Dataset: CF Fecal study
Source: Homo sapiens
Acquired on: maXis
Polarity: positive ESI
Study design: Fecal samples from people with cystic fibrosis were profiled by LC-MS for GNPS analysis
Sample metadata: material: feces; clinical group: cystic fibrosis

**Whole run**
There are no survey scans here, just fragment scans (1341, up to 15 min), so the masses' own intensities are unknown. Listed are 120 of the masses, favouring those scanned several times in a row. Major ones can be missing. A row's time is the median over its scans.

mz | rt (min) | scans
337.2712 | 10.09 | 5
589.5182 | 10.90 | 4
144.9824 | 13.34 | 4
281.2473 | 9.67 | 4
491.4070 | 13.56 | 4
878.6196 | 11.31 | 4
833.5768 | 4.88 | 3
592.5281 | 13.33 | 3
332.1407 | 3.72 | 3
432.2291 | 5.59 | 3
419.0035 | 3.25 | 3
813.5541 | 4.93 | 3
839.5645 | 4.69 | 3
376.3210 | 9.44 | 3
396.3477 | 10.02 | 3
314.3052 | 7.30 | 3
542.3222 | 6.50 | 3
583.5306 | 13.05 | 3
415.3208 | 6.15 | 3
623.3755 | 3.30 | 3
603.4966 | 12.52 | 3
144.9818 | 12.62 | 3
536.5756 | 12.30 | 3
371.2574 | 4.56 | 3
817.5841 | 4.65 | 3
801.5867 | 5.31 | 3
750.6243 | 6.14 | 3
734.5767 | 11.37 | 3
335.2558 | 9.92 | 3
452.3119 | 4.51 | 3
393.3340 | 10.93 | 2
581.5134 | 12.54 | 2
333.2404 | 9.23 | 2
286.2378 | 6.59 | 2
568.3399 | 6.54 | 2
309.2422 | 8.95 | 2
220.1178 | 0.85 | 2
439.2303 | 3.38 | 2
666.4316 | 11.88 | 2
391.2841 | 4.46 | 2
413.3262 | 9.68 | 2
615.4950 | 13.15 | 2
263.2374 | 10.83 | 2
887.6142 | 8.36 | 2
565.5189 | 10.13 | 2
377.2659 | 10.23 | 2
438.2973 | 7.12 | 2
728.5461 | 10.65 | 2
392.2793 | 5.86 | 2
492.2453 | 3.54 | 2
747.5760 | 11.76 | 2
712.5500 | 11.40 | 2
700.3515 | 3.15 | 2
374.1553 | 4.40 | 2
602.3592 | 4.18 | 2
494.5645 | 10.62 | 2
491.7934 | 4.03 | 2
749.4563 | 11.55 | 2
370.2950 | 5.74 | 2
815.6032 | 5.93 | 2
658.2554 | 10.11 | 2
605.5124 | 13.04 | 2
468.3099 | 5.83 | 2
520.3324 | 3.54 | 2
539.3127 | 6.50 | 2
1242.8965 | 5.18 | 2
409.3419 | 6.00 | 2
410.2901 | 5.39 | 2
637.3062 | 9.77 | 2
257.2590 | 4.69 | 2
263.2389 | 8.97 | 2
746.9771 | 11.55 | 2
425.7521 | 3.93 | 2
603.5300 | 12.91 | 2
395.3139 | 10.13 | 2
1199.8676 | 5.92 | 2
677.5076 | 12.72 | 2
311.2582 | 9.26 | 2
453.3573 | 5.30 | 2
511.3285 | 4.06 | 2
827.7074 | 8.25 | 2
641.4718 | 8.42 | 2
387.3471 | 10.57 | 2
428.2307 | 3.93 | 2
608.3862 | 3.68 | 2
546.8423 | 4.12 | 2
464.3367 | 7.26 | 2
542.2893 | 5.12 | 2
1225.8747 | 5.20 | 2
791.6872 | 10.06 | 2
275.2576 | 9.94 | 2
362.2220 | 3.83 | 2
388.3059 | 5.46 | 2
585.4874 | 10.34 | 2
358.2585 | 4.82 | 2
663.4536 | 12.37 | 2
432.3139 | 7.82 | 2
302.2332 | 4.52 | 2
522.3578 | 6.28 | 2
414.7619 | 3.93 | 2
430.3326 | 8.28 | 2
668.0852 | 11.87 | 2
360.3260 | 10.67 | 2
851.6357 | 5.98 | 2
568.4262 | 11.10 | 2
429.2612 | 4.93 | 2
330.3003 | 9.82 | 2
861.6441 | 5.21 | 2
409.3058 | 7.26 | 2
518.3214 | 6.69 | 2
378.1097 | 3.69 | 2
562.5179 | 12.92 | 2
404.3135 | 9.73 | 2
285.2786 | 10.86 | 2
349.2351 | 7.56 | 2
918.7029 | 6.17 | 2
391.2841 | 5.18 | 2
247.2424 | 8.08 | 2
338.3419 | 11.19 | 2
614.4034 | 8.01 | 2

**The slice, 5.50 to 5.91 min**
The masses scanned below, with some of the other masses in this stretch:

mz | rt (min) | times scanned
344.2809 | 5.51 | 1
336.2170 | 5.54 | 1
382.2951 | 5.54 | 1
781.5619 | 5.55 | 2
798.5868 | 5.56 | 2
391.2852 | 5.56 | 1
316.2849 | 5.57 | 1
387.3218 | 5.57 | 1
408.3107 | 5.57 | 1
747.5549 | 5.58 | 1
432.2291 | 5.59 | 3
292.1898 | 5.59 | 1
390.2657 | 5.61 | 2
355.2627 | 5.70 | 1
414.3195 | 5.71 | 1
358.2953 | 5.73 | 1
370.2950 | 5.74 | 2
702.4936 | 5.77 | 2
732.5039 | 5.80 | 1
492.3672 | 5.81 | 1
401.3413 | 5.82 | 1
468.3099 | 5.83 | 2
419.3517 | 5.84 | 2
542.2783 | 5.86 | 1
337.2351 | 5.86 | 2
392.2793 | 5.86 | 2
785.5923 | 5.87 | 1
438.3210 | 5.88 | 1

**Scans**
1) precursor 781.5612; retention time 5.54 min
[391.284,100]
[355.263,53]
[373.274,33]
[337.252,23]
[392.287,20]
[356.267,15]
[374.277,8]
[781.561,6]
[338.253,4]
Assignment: Ion formula C48H77O8+; adduct and structure open. Estimated probability 1.00. Class: Steroids and steroid derivatives.
Assigned peaks:
m/z 337.252 C24H33O+
m/z 355.263 C24H35O2+
m/z 373.274 C24H37O3+
m/z 391.284 C24H39O4+
m/z 781.561 C48H77O8+ precursor

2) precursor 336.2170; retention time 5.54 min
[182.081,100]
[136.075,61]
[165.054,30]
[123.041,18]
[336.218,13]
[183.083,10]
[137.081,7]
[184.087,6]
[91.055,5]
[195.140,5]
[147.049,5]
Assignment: Tentative: C10:0 N-Acyl Tyrosine (C19H29NO4, [M+H]+), CCCCCCCCCC(=O)NC(Cc1ccc(O)cc1)C(=O)O, or a close isomer. Class: Carboxylic acids and derivatives.
Assigned peaks:
m/z 136.075 C8H10NO+
m/z 165.054 C9H9O3+
m/z 182.081 C9H12NO3+
m/z 336.218 C19H30NO4+ precursor

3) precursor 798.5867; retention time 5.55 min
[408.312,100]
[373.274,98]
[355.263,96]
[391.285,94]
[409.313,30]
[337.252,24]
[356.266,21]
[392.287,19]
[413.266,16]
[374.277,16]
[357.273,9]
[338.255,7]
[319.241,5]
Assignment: Ion formula C48H80NO8+; adduct and structure open. Another ion of the same compound would help confirm this. Estimated probability 0.96.
Assigned peaks:
m/z 319.241 C24H31+
m/z 337.252 C24H33O+
m/z 355.263 C24H35O2+
m/z 373.274 C24H37O3+
m/z 391.285 C24H39O4+
m/z 408.312 C24H42NO4+
m/z 413.266 C26H37O4+

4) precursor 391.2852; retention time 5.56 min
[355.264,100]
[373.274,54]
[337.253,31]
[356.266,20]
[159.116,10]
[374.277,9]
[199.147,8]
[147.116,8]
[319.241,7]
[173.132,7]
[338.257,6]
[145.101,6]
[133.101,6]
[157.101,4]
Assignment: Ion formula C24H39O4+; adduct and structure open. Estimated probability 1.00. Class: Steroids and steroid derivatives. May be an in-source fragment.
Assigned peaks:
m/z 133.101 C10H13+
m/z 145.101 C11H13+
m/z 147.116 C11H15+
m/z 157.101 C12H13+
m/z 159.116 C12H15+
m/z 173.132 C13H17+
m/z 199.147 C15H19+
m/z 319.241 C24H31+
m/z 337.253 C24H33O+ loss of 3 H2O
m/z 355.264 C24H35O2+ loss of 2 H2O
m/z 373.274 C24H37O3+ loss of H2O

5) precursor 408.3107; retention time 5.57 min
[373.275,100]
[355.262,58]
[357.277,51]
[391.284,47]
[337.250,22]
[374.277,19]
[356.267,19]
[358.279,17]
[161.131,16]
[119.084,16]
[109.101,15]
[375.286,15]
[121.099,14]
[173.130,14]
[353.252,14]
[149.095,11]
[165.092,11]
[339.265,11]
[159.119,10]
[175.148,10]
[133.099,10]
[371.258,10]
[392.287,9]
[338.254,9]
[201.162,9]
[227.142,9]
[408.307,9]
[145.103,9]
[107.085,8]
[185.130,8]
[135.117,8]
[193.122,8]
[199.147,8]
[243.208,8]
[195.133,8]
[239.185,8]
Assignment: [M+NH4]+ of C24H38O4; probably 7alpha-hydroxy-3-oxo-5beta-cholan-24-oate, CC(CCC(=O)O)C1CCC2C3C(O)CC4CC(=O)CCC4(C)C3CCC12C or a near isomer. This scan alone may not settle the call. Estimated probability 0.77.
Ranked candidates:
7alpha-hydroxy-3-oxo-5beta-cholan-24-oate, CC(CCC(=O)O)C1CCC2C3C(O)CC4CC(=O)CCC4(C)C3CCC12C as [M+NH4]+ (0.37)
CC(CCC(=O)O)C1CCC2C3C(ON)CC4CC(O)CCC4(C)C3CCC12C as [M+H]+ (0.11)
CC(CCC(=O)O)C1CCC2C3CC(=O)C4CC(O)CCC4(C)C3CCC12C as [M+NH4]+ (0.09)
12alpha-hydroxy-3-oxo-5beta-cholan-24-oate, CC(CCC(=O)O)C1CCC2C3CCC4CC(=O)CCC4(C)C3CC(O)C12C as [M+NH4]+ (0.08)
CC1=CC2CC(C)=C(CCC3(C)CCC(C(C)C(=O)O)OO3)C(C)(C)C2CC1 as [M+NH4]+ (0.05)
other (0.30)
Assigned peaks:
m/z 107.085 C8H11+
m/z 109.101 C8H13+
m/z 135.117 C10H15+
m/z 149.095 C10H13O+
m/z 161.131 C12H17+
m/z 175.148 C13H19+
m/z 193.122 C12H17O2+
m/z 199.147 C15H19+
m/z 355.262 C24H35O2+ loss of 2 H2O + NH3
m/z 373.275 C24H37O3+ loss of H2O + NH3
m/z 391.284 C24H39O4+ loss of NH3
m/z 408.307 C24H42NO4+ precursor

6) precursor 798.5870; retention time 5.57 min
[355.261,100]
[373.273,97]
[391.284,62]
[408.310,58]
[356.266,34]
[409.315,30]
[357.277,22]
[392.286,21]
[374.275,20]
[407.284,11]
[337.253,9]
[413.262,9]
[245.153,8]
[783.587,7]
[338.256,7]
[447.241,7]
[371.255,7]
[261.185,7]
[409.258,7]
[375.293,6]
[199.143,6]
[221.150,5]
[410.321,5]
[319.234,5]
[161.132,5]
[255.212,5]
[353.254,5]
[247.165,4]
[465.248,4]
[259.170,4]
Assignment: Appears at about the same time as scan 5, and the two masses fit one molecule, C24H38O4, as [M+NH4]+ there and [2M+NH4]+ here. [2M+NH4]+ of C24H38O4; probably 7alpha-hydroxy-3-oxo-5beta-cholan-24-oate, CC(CCC(=O)O)C1CCC2C3C(O)CC4CC(=O)CCC4(C)C3CCC12C or a near isomer. Another ion of the same compound would help confirm this. Estimated probability 0.77.
Assigned peaks:
m/z 161.132 C12H17+
m/z 245.153 C16H21O2+
m/z 255.212 C19H27+
m/z 259.170 C17H23O2+
m/z 261.185 C17H25O2+
m/z 337.253 C24H33O+
m/z 353.254 C17H37O7+
m/z 355.261 C24H35O2+
m/z 357.277 C24H37O2+
m/z 373.273 C24H37O3+
m/z 391.284 C24H39O4+
m/z 407.284 C27H37NO2+•
m/z 408.310 C24H42NO4+
m/z 409.258 C23H37O6+
m/z 409.315 C21H45O7+
m/z 465.248 C25H37O8+

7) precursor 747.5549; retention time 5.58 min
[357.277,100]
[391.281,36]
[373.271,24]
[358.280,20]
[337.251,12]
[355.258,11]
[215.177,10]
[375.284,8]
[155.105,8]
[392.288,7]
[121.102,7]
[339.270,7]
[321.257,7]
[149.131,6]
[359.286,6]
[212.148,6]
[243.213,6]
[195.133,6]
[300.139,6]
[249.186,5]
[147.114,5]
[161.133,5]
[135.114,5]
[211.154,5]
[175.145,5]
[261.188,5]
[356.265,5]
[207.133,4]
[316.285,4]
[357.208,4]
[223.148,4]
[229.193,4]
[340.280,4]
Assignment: Tentative composition C48H75O6+. Another ion of the same compound would help confirm this. Estimated probability 0.61.
Assigned peaks:
m/z 149.131 C11H17+
m/z 223.148 C17H19+
m/z 249.186 C16H25O2+
m/z 321.257 C24H33+
m/z 337.251 C24H33O+
m/z 357.277 C24H37O2+
m/z 373.271 C24H37O3+

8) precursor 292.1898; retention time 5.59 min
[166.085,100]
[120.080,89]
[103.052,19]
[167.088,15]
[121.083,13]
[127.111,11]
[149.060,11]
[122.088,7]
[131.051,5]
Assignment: C17H26NO3+; most likely C17H25NO3 as [M+H]+. No structure assigned. Estimated probability 0.97.
Ranked candidates for C17H25NO3 [M+H]+:
Phe-C8:0, CCCCCCCC(=O)NC(Cc1ccccc1)C(=O)O (0.19)
other (0.81)
Assigned peaks:
m/z 120.080 C8H10N+
m/z 127.111 C8H15O+
m/z 149.060 C9H9O2+
m/z 166.085 C9H12NO2+

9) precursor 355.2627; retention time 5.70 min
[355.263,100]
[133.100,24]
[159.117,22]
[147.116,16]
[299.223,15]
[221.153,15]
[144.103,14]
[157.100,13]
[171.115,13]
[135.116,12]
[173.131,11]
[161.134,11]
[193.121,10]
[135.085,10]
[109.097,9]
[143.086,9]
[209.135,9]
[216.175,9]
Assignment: Tentative composition C24H35O2+.

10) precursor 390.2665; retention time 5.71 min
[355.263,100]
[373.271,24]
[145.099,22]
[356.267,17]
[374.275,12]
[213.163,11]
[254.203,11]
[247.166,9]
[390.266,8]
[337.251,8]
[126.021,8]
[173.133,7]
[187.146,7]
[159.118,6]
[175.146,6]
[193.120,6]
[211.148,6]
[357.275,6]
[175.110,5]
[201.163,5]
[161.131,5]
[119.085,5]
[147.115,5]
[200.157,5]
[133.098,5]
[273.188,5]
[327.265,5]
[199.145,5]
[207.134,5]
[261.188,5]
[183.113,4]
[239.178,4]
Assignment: Tentative composition C23H36NO4+. This scan alone may not settle the call. Much of the strong signal is not assigned to this ion.

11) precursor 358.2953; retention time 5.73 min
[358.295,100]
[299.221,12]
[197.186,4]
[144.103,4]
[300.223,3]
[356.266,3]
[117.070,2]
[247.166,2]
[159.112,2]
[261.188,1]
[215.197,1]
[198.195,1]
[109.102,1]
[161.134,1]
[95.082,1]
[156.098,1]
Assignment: Ion formula C20H40NO4+; adduct and structure open. Estimated probability 0.97.
Assigned peaks:
m/z 109.102 C8H13+
m/z 117.070 C9H9+
m/z 144.103 C7H14NO2+
m/z 299.221 C17H31O4+ loss of C3H9N
m/z 358.295 C20H40NO4+ precursor

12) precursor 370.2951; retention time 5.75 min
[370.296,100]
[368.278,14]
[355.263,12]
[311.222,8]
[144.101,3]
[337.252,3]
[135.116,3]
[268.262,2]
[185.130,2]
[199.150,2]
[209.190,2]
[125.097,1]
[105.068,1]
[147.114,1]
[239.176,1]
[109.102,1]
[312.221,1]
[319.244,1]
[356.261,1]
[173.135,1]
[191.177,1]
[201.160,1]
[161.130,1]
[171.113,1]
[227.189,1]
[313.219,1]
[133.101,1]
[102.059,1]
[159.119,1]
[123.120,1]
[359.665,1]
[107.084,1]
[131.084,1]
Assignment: Tentative composition C21H40NO4+.

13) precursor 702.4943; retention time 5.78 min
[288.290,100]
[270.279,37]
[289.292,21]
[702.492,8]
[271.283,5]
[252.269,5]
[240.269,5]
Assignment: Ranked ion formulas (unconfirmed): C41H68NO8+, score 0.77. If right, neutral C41H67NO8, [M+H]+. Assuming C41H68NO8+: assigned product ions: 288.290 C17H38NO2+, 270.279 C17H36NO+, 252.269 C17H34N+, 240.269 C16H34N+.

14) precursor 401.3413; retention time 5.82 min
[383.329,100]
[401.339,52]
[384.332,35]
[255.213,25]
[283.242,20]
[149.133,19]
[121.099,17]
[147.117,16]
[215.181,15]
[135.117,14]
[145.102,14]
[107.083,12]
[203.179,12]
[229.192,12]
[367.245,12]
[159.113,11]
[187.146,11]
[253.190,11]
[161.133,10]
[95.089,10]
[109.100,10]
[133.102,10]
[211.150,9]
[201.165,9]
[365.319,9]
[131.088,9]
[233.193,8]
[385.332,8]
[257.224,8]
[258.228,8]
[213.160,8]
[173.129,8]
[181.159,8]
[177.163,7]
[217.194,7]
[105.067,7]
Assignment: Ion formula C27H45O2+; adduct and structure open. Estimated probability 1.00.
Ranked candidates for C27H44O2 [M+H]+:
alfacalcidol, C=C1C(=CC=C2CCCC3(C)C2CCC3C(C)CCCC(C)C)CC(O)CC1O (0.35)
cholesta-5,7-dien-3beta,24S-diol, CC(C)C(O)CCC(C)C1CCC2C3=CC=C4CC(O)CCC4(C)C3CCC21C (0.10)
25-epoxycholesterol, CC(CCC1OC1(C)C)C1CCC2C3CC=C4CC(O)CCC4(C)C3CCC12C (0.07)
other (0.48)
Assigned peaks:
m/z 109.100 C8H13+
m/z 133.102 C10H13+
m/z 135.117 C10H15+
m/z 147.117 C11H15+
m/z 149.133 C11H17+
m/z 161.133 C12H17+
m/z 177.163 C13H21+
m/z 181.159 C12H21O+
m/z 203.179 C15H23+
m/z 217.194 C16H25+
m/z 283.242 C21H31+
m/z 365.319 C27H41+ loss of 2 H2O
m/z 383.329 C27H43O+ loss of H2O
m/z 401.339 C27H45O2+ precursor

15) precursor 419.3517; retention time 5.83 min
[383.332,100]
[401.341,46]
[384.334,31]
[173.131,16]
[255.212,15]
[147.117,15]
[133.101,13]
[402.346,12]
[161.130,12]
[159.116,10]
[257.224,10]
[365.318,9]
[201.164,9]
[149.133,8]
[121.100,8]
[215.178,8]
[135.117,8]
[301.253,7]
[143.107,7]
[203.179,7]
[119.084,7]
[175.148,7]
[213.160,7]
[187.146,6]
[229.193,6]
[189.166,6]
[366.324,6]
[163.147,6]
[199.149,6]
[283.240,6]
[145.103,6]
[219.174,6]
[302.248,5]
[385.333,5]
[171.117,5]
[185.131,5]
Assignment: Ion formula C27H47O3+; adduct and structure open. Estimated probability 1.00. Class: Steroids and steroid derivatives.
Assigned peaks:
m/z 121.100 C9H13+
m/z 133.101 C10H13+
m/z 135.117 C10H15+
m/z 143.107 C8H15O2+
m/z 147.117 C11H15+
m/z 149.133 C11H17+
m/z 159.116 C12H15+
m/z 171.117 C13H15+
m/z 175.148 C13H19+
m/z 199.149 C15H19+
m/z 201.164 C15H21+
m/z 203.179 C15H23+
m/z 219.174 C15H23O+
m/z 301.253 C21H33O+
m/z 365.318 C27H41+ loss of 3 H2O
m/z 383.332 C27H43O+ loss of 2 H2O
m/z 401.341 C27H45O2+ loss of H2O

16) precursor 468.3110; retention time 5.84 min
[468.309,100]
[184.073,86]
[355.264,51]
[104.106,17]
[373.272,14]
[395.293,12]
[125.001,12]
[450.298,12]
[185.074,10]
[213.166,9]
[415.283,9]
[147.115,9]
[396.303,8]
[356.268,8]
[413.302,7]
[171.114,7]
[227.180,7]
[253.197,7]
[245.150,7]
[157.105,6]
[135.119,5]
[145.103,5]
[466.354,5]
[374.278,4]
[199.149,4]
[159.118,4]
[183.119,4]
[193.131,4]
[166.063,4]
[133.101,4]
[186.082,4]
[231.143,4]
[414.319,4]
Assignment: Lipid: LPC 14:0 (C22H46NO7P, [M+H]+). The spectrum gives chain length, not branching or attachment site.
Assigned peaks:
m/z 104.106 C5H14NO+
m/z 133.101 C10H13+
m/z 166.063 C5H13NO3P+
m/z 184.073 C5H15NO4P+
m/z 199.149 C15H19+
m/z 227.180 C17H23+
m/z 395.293 C20H44O5P+ loss of C2H3NO2
m/z 413.302 C20H46O6P+ loss of C2HNO
m/z 415.283 C19H44O7P+ loss of C3H3N
m/z 450.298 C22H45NO6P+ loss of H2O
m/z 468.309 C22H47NO7P+ precursor

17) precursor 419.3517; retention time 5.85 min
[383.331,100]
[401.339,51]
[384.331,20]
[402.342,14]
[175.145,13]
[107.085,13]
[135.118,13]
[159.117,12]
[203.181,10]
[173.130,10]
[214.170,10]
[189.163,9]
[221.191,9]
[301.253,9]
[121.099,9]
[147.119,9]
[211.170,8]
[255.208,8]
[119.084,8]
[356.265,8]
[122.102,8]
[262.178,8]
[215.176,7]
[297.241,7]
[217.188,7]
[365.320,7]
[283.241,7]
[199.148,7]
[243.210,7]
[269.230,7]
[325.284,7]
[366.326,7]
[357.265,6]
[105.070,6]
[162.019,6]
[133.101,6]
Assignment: Ion formula C27H47O3+; adduct and structure open. This scan alone may not settle the call. Estimated probability 0.97.
Assigned peaks:
m/z 105.070 C8H9+
m/z 107.085 C8H11+
m/z 133.101 C10H13+
m/z 159.117 C12H15+
m/z 189.163 C14H21+
m/z 199.148 C15H19+
m/z 211.170 C13H23O2+
m/z 214.170 C16H22+•
m/z 243.210 C18H27+
m/z 297.241 C18H33O3+
m/z 301.253 C21H33O+
m/z 365.320 C27H41+ loss of 3 H2O
m/z 383.331 C27H43O+ loss of 2 H2O
m/z 401.339 C27H45O2+ loss of H2O

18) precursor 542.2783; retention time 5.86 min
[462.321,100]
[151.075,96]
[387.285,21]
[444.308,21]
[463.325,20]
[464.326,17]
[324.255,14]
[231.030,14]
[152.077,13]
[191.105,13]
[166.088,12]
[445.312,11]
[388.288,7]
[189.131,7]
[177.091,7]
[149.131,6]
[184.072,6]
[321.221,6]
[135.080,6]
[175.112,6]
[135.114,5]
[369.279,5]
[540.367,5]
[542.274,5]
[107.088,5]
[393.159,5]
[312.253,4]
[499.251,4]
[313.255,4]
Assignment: Tentative composition C27H44NO8S+. Estimated probability 0.52.
Assigned peaks:
m/z 135.080 C9H11O+
m/z 149.131 C11H17+
m/z 151.075 C9H11O2+
m/z 175.112 C12H15O+
m/z 177.091 C11H13O2+
m/z 189.131 C10H21OS+
m/z 191.105 C12H15O2+
m/z 231.030 C9H11O5S+
m/z 312.253 C18H34NO3+
m/z 313.255 C19H37OS+
m/z 369.279 C25H37O2+
m/z 462.321 C27H44NO5+ loss of SO3
m/z 542.274 C27H44NO8S+ precursor

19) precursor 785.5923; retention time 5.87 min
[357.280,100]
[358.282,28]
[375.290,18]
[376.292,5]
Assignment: Ion formula C48H81O8+; adduct and structure open. Estimated probability 1.00. Class: Steroids and steroid derivatives.
Assigned peaks:
m/z 357.280 C24H37O2+
m/z 375.290 C24H39O3+

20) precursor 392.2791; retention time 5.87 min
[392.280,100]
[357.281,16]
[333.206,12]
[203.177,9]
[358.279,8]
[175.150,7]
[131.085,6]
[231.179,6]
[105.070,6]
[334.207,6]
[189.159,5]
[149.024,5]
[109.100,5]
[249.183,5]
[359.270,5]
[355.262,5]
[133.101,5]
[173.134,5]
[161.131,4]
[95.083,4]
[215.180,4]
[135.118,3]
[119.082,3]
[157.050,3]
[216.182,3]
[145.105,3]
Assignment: Tentative composition C23H38NO4+.

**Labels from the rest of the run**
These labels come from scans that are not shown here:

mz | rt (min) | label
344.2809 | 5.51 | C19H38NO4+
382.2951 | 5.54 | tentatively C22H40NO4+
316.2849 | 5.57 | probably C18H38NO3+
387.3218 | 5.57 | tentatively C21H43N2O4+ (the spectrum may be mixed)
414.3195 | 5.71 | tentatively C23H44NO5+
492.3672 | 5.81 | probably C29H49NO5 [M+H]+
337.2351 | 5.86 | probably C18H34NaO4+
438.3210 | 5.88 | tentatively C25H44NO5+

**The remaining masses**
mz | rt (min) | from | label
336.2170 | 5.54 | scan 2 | tentatively C10:0 N-Acyl Tyrosine or an isomer, C19H29NO4 [M+H]+
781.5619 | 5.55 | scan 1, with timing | probably [2M+H]+ of the molecule that gives 408.3107 (likely 7alpha-hydroxy-3-oxo-5beta-cholan-24-oate or an isomer)
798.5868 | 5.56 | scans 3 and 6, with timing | probably [2M+NH4]+ of the molecule that gives 408.3107 (likely 7alpha-hydroxy-3-oxo-5beta-cholan-24-oate or an isomer)
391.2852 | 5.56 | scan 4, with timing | probably [M+H]+ of the molecule that gives 408.3107 (likely 7alpha-hydroxy-3-oxo-5beta-cholan-24-oate or an isomer)
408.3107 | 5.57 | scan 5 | likely 7alpha-hydroxy-3-oxo-5beta-cholan-24-oate or an isomer, C24H38O4 [M+NH4]+
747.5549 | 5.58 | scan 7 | tentatively C48H75O6+
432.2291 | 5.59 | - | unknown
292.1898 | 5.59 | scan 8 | probably C17H25NO3 [M+H]+
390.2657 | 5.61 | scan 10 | tentatively C23H36NO4+ (the spectrum may be mixed)
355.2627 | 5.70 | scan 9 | tentatively C24H35O2+
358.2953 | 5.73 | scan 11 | C20H40NO4+
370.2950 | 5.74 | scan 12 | tentatively C21H40NO4+
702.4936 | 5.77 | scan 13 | unknown
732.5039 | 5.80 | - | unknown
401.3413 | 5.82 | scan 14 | C27H45O2+
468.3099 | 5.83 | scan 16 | LPC 14:0, C22H46NO7P [M+H]+
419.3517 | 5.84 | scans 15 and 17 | C27H47O3+
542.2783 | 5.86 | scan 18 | tentatively C27H44NO8S+
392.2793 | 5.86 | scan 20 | tentatively C23H38NO4+
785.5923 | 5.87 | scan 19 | C48H81O8+

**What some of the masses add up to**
- At 5.57 min, 4 masses probably come from one molecule, likely 7alpha-hydroxy-3-oxo-5beta-cholan-24-oate or an isomer (C24H38O4): 408.3107 [M+NH4]+, 391.2852 [M+H]+, 781.5619 [2M+H]+ and 798.5868 [2M+NH4]+.